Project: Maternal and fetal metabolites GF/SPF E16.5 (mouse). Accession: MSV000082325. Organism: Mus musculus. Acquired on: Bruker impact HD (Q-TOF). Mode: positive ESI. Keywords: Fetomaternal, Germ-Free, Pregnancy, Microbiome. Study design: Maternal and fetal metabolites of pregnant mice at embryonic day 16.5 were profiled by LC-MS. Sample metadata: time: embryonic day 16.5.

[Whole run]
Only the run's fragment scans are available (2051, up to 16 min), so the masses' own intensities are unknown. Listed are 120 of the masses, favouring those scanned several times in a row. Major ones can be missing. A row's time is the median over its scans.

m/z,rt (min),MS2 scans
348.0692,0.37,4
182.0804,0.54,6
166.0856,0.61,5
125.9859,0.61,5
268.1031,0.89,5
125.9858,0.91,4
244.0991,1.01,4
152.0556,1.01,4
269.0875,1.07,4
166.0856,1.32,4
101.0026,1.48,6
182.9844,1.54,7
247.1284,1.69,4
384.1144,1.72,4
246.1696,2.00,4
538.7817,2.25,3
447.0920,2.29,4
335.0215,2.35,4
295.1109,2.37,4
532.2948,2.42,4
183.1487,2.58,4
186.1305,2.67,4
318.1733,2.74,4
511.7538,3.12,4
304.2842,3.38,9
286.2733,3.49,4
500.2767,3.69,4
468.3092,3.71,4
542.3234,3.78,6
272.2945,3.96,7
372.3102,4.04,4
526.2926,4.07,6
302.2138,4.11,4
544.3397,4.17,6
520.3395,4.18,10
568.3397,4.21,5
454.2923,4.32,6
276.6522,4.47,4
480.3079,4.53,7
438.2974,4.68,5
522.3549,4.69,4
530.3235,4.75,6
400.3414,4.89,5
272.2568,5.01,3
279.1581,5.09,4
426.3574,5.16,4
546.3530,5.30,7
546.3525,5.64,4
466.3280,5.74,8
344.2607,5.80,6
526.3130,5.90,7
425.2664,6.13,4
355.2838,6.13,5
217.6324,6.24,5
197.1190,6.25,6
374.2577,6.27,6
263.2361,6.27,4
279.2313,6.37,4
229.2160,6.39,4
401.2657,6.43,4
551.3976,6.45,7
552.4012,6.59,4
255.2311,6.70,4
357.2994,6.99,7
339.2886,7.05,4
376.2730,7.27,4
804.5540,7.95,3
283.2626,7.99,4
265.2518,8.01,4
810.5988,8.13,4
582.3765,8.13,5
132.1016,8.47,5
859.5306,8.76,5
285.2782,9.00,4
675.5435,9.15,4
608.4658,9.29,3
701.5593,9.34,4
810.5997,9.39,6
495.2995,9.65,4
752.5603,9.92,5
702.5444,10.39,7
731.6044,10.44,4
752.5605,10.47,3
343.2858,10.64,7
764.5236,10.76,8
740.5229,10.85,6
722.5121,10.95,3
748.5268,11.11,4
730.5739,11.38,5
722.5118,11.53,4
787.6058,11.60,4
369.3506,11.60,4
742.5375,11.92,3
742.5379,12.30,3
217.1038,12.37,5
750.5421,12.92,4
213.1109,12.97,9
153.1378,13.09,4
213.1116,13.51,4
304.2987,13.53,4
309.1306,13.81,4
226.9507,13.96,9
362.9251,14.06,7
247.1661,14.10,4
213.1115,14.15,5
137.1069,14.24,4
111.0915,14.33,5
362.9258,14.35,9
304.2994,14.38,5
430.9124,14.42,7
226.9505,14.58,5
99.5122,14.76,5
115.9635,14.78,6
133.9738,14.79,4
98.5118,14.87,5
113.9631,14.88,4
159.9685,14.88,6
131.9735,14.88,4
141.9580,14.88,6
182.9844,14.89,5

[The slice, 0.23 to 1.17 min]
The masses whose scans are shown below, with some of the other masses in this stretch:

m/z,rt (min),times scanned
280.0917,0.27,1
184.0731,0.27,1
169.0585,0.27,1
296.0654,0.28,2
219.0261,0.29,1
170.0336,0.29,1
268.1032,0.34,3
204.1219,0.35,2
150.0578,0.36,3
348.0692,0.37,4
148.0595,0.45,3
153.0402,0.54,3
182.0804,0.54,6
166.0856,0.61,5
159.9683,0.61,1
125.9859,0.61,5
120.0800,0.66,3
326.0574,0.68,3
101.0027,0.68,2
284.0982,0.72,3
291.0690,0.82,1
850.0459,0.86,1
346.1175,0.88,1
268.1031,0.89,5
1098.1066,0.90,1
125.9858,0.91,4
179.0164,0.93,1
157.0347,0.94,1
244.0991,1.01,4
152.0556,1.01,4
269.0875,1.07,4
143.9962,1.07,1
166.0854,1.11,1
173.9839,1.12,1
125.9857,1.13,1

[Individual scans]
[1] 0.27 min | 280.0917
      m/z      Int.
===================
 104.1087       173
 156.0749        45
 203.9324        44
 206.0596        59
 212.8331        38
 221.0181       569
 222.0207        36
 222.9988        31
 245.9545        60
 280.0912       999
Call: [M+Na]+ of C8H20NO6P; best candidate, uncertain: Glycero-3-phosphocholine, C[N+](C)(C)CCOP(=O)([O-])OCC(O)CO. Likely class: Glycerophospholipids.
Peaks: 280.0912 C8H20NNaO6P+ (precursor); 221.0181 C5H11NaO6P+ (loss of C3H9N)
Chance of each structure for C8H20NO6P [M+Na]+: Glycero-3-phosphocholine, C[N+](C)(C)CCOP(=O)([O-])OCC(O)CO 58%; beta-glycerylphosphocholine, C[N+](C)(C)CCOP(=O)([O-])OC(CO)CO 10%; none of these 32%

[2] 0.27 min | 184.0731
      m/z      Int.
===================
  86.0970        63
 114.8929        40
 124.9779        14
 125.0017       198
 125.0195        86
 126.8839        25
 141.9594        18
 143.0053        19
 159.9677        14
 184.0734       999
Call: Composition C5H15NO4P+; not identified further. Another ion of the same compound would help confirm this.

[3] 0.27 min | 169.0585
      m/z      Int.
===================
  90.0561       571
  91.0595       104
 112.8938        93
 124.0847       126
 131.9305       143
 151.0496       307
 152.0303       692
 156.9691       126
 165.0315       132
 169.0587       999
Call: Ion formula probably C5H10N2NaO3+. Another ion of the same compound would help confirm this.

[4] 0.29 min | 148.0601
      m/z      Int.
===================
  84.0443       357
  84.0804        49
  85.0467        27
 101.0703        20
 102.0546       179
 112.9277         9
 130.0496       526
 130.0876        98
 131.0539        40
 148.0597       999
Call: glutamic acid, NC(CCC(=O)O)C(=O)O; C5H9NO4, [M+H]+. No standard was run. Likely class: Carboxylic acids and derivatives.
Peaks: 148.0597 C5H10NO4+ (precursor); 130.0496 C5H8NO3+ (loss of H2O); 102.0546 C4H8NO2+ (loss of CH2O2); 84.0443 C4H6NO+ (loss of CH2O2 + H2O)
Chance of each structure for C5H9NO4 [M+H]+: glutamic acid, NC(CCC(=O)O)C(=O)O 93%; none of these 7%

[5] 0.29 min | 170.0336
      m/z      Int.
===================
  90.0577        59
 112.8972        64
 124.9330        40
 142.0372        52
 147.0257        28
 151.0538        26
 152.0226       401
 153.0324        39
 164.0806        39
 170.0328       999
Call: Mass differences fit H2O to 152.0226, CO to 142.0372.

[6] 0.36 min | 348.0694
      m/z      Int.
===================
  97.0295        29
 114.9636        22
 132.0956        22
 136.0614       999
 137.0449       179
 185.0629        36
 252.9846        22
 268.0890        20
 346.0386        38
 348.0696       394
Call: adenosine 5'-monophosphate, Nc1ncnc2c1ncn2C1OC(COP(=O)(O)O)C(O)C1O or a close isomer (C10H14N5O7P, [M+H]+).
Peaks: 348.0696 C10H15N5O7P+ (precursor); 136.0614 C5H6N5+
Chance of each structure for C10H14N5O7P [M+H]+: adenosine 5'-monophosphate, Nc1ncnc2c1ncn2C1OC(COP(=O)(O)O)C(O)C1O 46%; 2'-Adenylic acid, Nc1ncnc2c1ncn2C1OC(CO)C(O)C1OP(=O)(O)O 12%; 3'-AMP, Nc1ncnc2c1ncn2C1OC(CO)C(OP(=O)(O)O)C1O 11%; 7-(5-O-phosphono-ribofuranosyl)-7H-purin-2-amine, N=c1nc2ncn(C3OC(COP(=O)(O)O)C(O)C3O)c2c[nH]1 5%; none of these 26%

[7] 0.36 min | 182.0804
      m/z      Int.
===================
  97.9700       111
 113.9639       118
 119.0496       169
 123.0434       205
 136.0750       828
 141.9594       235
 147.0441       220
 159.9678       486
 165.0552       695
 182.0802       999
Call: Tyrosine, NC(Cc1ccc(O)cc1)C(=O)O; C9H11NO3, [M+H]+. No standard was run.
Peaks: 182.0802 C9H12NO3+ (precursor); 165.0552 C9H9O3+ (loss of NH3); 147.0441 C9H7O2+ (loss of H2O + NH3); 136.0750 C8H10NO+ tyrosine immonium; 123.0434 C7H7O2+ (loss of C2H5NO); 119.0496 C8H7O+ (loss of CH5NO2)
Chance of each structure for C9H11NO3 [M+H]+: Tyrosine, NC(Cc1ccc(O)cc1)C(=O)O 91%; none of these 9%

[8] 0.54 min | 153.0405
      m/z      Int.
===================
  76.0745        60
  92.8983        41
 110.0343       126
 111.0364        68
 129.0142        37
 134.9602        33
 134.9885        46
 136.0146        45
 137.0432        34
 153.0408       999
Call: C5H5N4O2+; most likely C5H4N4O2 as [M+H]+. No structure assigned.

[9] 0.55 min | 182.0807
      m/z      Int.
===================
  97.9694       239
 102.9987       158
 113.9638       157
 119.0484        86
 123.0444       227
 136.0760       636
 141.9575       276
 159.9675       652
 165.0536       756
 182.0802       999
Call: Tyrosine, NC(Cc1ccc(O)cc1)C(=O)O; C9H11NO3, [M+H]+. No standard was run. Likely class: Carboxylic acids and derivatives.
Peaks: 182.0802 C9H12NO3+ (precursor); 165.0536 C9H9O3+ (loss of NH3); 136.0760 C8H10NO+ tyrosine immonium; 123.0444 C7H7O2+ (loss of C2H5NO); 119.0484 C8H7O+ (loss of CH5NO2)
Chance of each structure for C9H11NO3 [M+H]+: Tyrosine, NC(Cc1ccc(O)cc1)C(=O)O 91%; none of these 9%

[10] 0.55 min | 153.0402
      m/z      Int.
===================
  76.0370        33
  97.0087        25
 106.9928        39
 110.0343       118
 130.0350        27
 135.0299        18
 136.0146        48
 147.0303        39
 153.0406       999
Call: [M+H]+ of C5H4N4O2; best candidate, uncertain: Oxypurinol, O=c1nc2[nH][nH]cc-2c(=O)[nH]1.
Peaks: 153.0406 C5H5N4O2+ (precursor); 135.0299 C5H3N4O+ (loss of H2O); 110.0343 C4H4N3O+ (loss of HNCO)
Chance of each structure for C5H4N4O2 [M+H]+: Oxypurinol, O=c1nc2[nH][nH]cc-2c(=O)[nH]1 61%; none of these 39%

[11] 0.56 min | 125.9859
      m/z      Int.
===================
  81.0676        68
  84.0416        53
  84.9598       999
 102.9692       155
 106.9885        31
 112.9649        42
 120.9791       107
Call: Probably not a sample metabolite as such: calcium adduct ion, CaC3H4NO2+.

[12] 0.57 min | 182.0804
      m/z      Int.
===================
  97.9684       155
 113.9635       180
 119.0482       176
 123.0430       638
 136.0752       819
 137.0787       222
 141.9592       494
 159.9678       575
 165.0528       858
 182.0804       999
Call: [M+H]+ of C9H11NO3, probably Tyrosine, NC(Cc1ccc(O)cc1)C(=O)O. Likely class: Carboxylic acids and derivatives.
Peaks: 182.0804 C9H12NO3+ (precursor); 165.0528 C9H9O3+ (loss of NH3); 136.0752 C8H10NO+ tyrosine immonium; 123.0430 C7H7O2+ (loss of C2H5NO); 119.0482 C8H7O+ (loss of CH5NO2)
Chance of each structure for C9H11NO3 [M+H]+: Tyrosine, NC(Cc1ccc(O)cc1)C(=O)O 81%; none of these 19%

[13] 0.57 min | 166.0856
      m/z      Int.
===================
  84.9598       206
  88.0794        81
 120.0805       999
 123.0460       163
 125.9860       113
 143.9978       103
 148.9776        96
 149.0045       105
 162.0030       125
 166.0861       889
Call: C9H12NO2+; most likely C9H11NO2 as [M+H]+. No structure assigned.
Peaks: 166.0861 C9H12NO2+ (precursor); 120.0805 C8H10N+ (loss of CH2O2)
Chance of each structure: Phenylalanine, NC(Cc1ccccc1)C(=O)O as [M+H]+ 13%; Cinnamic acid, O=C(O)C=Cc1ccccc1 as [M+NH4]+ 4%; none of these 83%

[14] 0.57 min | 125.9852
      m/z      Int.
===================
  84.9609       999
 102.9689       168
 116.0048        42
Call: Probably not a sample metabolite as such: calcium adduct ion, CaC3H4NO2+.

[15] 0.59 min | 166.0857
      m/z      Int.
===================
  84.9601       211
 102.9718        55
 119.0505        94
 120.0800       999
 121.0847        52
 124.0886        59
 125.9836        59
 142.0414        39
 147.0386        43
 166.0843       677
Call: C9H12NO2+; most likely C9H11NO2 as [M+H]+. No structure assigned. A better scan would help confirm this.
Peaks: 166.0843 C9H12NO2+ (precursor); 120.0800 C8H10N+ (loss of CH2O2)
Chance of each structure: Phenylalanine, NC(Cc1ccccc1)C(=O)O as [M+H]+ 12%; Cinnamic acid, O=C(O)C=Cc1ccccc1 as [M+NH4]+ 3%; none of these 85%

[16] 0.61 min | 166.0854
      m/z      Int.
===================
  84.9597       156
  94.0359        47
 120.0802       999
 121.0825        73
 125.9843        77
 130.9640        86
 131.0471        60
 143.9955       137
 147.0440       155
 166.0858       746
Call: C9H12NO2+; most likely C9H11NO2 as [M+H]+. No structure assigned. A better scan would help confirm this.
Peaks: 166.0858 C9H12NO2+ (precursor); 120.0802 C8H10N+ (loss of CH2O2)
Chance of each structure: Phenylalanine, NC(Cc1ccccc1)C(=O)O as [M+H]+ 12%; Cinnamic acid, O=C(O)C=Cc1ccccc1 as [M+NH4]+ 3%; none of these 85%

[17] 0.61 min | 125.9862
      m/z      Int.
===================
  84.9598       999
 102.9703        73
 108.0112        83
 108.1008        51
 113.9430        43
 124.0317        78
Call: Probably not a sample metabolite as such: calcium adduct ion, CaC3H4NO2+.

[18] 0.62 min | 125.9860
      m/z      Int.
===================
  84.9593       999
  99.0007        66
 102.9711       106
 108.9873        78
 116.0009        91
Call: Probably not a sample metabolite as such: calcium adduct ion, CaC3H4NO2+.

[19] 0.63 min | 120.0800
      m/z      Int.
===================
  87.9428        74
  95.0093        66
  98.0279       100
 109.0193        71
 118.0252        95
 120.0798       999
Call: Ion formula probably C8H10N+.

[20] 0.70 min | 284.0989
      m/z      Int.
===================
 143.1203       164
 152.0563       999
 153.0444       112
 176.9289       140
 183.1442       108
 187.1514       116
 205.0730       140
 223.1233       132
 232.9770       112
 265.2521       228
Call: C10H14N5O5+; most likely C10H13N5O5 as [M+H]+. No structure assigned.

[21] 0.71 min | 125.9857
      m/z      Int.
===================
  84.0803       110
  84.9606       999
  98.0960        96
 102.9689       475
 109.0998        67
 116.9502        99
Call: Likely inorganic or metal-containing ion.

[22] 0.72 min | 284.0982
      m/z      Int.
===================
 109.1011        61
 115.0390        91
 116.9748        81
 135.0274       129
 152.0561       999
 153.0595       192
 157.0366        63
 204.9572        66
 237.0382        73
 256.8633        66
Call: Composition C10H14N5O5+; not identified further. A better scan would help confirm this.
Peaks: 152.0561 C5H6N5O+; 135.0274 C4H7O5+; 115.0390 C5H7O3+

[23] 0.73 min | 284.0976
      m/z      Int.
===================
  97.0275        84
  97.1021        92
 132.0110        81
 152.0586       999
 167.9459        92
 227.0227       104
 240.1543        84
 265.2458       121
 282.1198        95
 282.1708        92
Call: Ion formula probably C10H14N5O5+. A better scan would help confirm this.
Peaks: 152.0586 C7H8N2O2+•; 97.0275 C5H5O2+

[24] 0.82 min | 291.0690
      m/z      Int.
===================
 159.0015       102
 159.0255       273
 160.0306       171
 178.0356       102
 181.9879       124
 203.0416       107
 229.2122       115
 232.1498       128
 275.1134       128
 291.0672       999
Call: Composition C10H12N4NaO5+; not identified further. Another ion of the same compound would help confirm this.

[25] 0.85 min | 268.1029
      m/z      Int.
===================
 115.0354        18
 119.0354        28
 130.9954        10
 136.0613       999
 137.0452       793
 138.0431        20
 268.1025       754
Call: [M+H]+ of C10H13N5O4, probably Adenosine, Nc1ncnc2c1ncn2C1OC(CO)C(O)C1O. Likely class: Purine nucleosides.
Peaks: 268.1025 C10H14N5O4+ (precursor); 137.0452 C5H5N4O+; 136.0613 C5H6N5+ protonated adenine
Chance of each structure for C10H13N5O4 [M+H]+: Adenosine, Nc1ncnc2c1ncn2C1OC(CO)C(O)C1O 82%; none of these 18%

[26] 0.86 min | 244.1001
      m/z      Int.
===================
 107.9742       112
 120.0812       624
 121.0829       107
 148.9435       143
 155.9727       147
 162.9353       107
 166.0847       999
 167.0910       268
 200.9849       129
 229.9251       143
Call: Small ions: 120.0812 C8H10N+. Formula candidates: C11H18NO3S+, score 0.09.

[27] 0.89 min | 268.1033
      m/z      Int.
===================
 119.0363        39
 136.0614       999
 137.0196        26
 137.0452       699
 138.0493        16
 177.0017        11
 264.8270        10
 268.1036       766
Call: Composition C10H14N5O4+; not identified further.
Peaks: 268.1036 C10H14N5O4+ (precursor); 137.0452 C5H5N4O+; 136.0614 C5H6N5+

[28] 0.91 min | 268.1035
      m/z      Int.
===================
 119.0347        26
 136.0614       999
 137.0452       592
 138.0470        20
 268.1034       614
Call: [M+H]+ of C10H13N5O4, probably Adenosine, Nc1ncnc2c1ncn2C1OC(CO)C(O)C1O.
Peaks: 268.1034 C10H14N5O4+ (precursor); 137.0452 C5H5N4O+; 136.0614 C5H6N5+ protonated adenine
Chance of each structure for C10H13N5O4 [M+H]+: Adenosine, Nc1ncnc2c1ncn2C1OC(CO)C(O)C1O 83%; none of these 17%

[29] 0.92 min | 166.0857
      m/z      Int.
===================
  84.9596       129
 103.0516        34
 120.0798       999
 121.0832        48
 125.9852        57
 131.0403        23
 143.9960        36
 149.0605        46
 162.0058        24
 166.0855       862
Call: [M+H]+ of C9H11NO2, probably Phenylalanine, NC(Cc1ccccc1)C(=O)O. A better scan would help confirm this.
Peaks: 166.0855 C9H12NO2+ (precursor); 120.0798 C8H10N+ phenylalanine immonium
Chance of each structure for C9H11NO2 [M+H]+: Phenylalanine, NC(Cc1ccccc1)C(=O)O 78%; none of these 22%

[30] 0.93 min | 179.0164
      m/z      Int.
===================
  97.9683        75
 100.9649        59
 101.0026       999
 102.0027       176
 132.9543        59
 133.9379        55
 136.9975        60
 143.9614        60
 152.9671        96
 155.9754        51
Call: Composition C4H12NaO2S2+; not identified further. Another ion of the same compound would help confirm this.
Peaks: 101.0026 C2H6NaOS+ (loss of C2H6OS)

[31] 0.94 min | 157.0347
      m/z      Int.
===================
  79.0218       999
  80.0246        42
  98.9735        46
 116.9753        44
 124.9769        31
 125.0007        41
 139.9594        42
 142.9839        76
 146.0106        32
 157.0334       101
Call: Composition C4H13O2S2+; not identified further.
Peaks: 157.0334 C4H13O2S2+ (precursor); 79.0218 C2H7OS+ (loss of C2H6OS)

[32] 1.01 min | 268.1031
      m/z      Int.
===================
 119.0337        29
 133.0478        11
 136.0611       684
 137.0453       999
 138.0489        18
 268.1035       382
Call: [M+H]+ of C10H13N5O4, probably Adenosine, Nc1ncnc2c1ncn2C1OC(CO)C(O)C1O. Likely class: Purine nucleosides.
Peaks: 268.1035 C10H14N5O4+ (precursor); 137.0453 C5H5N4O+; 136.0611 C5H6N5+ protonated adenine
Chance of each structure for C10H13N5O4 [M+H]+: Adenosine, Nc1ncnc2c1ncn2C1OC(CO)C(O)C1O 80%; none of these 20%

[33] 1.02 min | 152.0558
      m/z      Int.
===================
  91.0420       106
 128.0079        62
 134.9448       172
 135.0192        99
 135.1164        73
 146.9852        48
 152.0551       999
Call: Ion formula probably C5H6N5O+. A better scan would help confirm this.

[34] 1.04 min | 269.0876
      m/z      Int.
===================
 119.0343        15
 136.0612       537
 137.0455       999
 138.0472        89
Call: Inosine, O=c1nc[nH]c2c1ncn2C1OC(CO)C(O)C1O; C10H12N4O5, [M+H]+. No standard was run. Likely class: Purine nucleosides.
Peaks: 137.0455 C5H5N4O+ from *n1cnc2c(=O)nc[nH]c21
Chance of each structure for C10H12N4O5 [M+H]+: Inosine, O=c1nc[nH]c2c1ncn2C1OC(CO)C(O)C1O 91%; none of these 9%

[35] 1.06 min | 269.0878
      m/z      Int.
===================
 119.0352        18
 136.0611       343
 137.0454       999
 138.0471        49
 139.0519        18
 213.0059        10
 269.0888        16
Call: Inosine, O=c1nc[nH]c2c1ncn2C1OC(CO)C(O)C1O; C10H12N4O5, [M+H]+. No standard was run. Likely class: Purine nucleosides.
Peaks: 269.0888 C10H13N4O5+ (precursor); 137.0454 C5H5N4O+ from *n1cnc2c(=O)nc[nH]c21; 136.0611 C4H10NO4+
Chance of each structure for C10H12N4O5 [M+H]+: Inosine, O=c1nc[nH]c2c1ncn2C1OC(CO)C(O)C1O 91%; none of these 9%

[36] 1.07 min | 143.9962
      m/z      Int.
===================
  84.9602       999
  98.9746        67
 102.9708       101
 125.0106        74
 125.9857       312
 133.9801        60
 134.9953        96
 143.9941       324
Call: Likely inorganic or metal-containing ion.

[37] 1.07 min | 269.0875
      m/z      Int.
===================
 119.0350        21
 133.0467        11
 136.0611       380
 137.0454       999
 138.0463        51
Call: Inosine, O=c1nc[nH]c2c1ncn2C1OC(CO)C(O)C1O; C10H12N4O5, [M+H]+. No standard was run. Likely class: Purine nucleosides.
Peaks: 137.0454 C5H5N4O+ from *n1cnc2c(=O)nc[nH]c21; 136.0611 C4H10NO4+
Chance of each structure for C10H12N4O5 [M+H]+: Inosine, O=c1nc[nH]c2c1ncn2C1OC(CO)C(O)C1O 91%; none of these 9%

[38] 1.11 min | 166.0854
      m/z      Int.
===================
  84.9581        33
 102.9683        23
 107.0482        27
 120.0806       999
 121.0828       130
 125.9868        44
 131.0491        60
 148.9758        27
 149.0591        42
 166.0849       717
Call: Ion formula probably C9H12NO2+. A better scan would help confirm this.
Peaks: 166.0849 C9H12NO2+ (precursor); 149.0591 C9H9O2+ (loss of NH3); 131.0491 C9H7O+ (loss of H2O + NH3); 120.0806 C8H10N+ (loss of CH2O2)

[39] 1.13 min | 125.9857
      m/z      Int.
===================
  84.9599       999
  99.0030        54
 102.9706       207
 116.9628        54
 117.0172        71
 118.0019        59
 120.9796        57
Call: Probably not a sample metabolite as such: calcium adduct ion, CaC3H4NO2+.

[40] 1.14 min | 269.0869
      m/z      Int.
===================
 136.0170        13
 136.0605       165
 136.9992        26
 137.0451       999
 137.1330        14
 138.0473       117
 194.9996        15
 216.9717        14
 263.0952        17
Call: Inosine, O=c1nc[nH]c2c1ncn2C1OC(CO)C(O)C1O; C10H12N4O5, [M+H]+. No standard was run. Likely class: Purine nucleosides.
Peaks: 137.0451 C5H5N4O+ from *n1cnc2c(=O)nc[nH]c21; 136.0605 C4H10NO4+
Chance of each structure for C10H12N4O5 [M+H]+: Inosine, O=c1nc[nH]c2c1ncn2C1OC(CO)C(O)C1O 91%; none of these 9%

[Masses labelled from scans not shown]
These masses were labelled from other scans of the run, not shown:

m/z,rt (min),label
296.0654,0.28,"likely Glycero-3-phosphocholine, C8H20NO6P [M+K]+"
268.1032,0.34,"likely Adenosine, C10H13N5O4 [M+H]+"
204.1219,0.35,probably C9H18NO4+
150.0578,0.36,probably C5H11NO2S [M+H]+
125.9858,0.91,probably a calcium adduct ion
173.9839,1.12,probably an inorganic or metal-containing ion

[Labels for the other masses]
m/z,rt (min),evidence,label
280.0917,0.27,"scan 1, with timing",probably [M+Na]+ of the molecule that gives 296.0654 (likely Glycero-3-phosphocholine)
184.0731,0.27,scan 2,probably C5H15NO4P+
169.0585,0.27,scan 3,tentatively C5H10N2NaO3+
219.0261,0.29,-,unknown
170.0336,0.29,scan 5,unknown
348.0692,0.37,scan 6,"adenosine 5'-monophosphate or an isomer, C10H14N5O7P [M+H]+"
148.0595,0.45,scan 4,"glutamic acid, C5H9NO4 [M+H]+"
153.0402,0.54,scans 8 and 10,"tentatively Oxypurinol, C5H4N4O2 [M+H]+"
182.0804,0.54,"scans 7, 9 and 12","Tyrosine, C9H11NO3 [M+H]+"
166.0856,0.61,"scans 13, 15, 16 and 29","likely Phenylalanine, C9H11NO2 [M+H]+"
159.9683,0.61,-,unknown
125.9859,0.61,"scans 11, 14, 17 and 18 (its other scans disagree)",probably a calcium adduct ion
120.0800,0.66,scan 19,tentatively C8H10N+
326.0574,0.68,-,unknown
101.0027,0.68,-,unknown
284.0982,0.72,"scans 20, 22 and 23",probably C10H13N5O5 [M+H]+
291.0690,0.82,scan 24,probably C10H12N4NaO5+
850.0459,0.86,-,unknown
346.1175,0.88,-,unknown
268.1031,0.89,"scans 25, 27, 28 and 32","likely Adenosine, C10H13N5O4 [M+H]+"
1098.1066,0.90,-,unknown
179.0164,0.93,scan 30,probably C4H12NaO2S2+
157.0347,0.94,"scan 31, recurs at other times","C4H13O2S2+ (perhaps background, or a peak's tail)"
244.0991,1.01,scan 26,unknown
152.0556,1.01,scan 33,tentatively C5H6N5O+
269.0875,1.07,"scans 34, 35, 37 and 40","Inosine, C10H12N4O5 [M+H]+"
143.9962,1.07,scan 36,probably an inorganic or metal-containing ion
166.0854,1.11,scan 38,tentatively C9H12NO2+
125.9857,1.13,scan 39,probably a calcium adduct ion

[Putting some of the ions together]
- At 0.28 min, 2 masses probably come from one molecule, likely Glycero-3-phosphocholine (C8H20NO6P): 296.0654 [M+K]+ and 280.0917 [M+Na]+.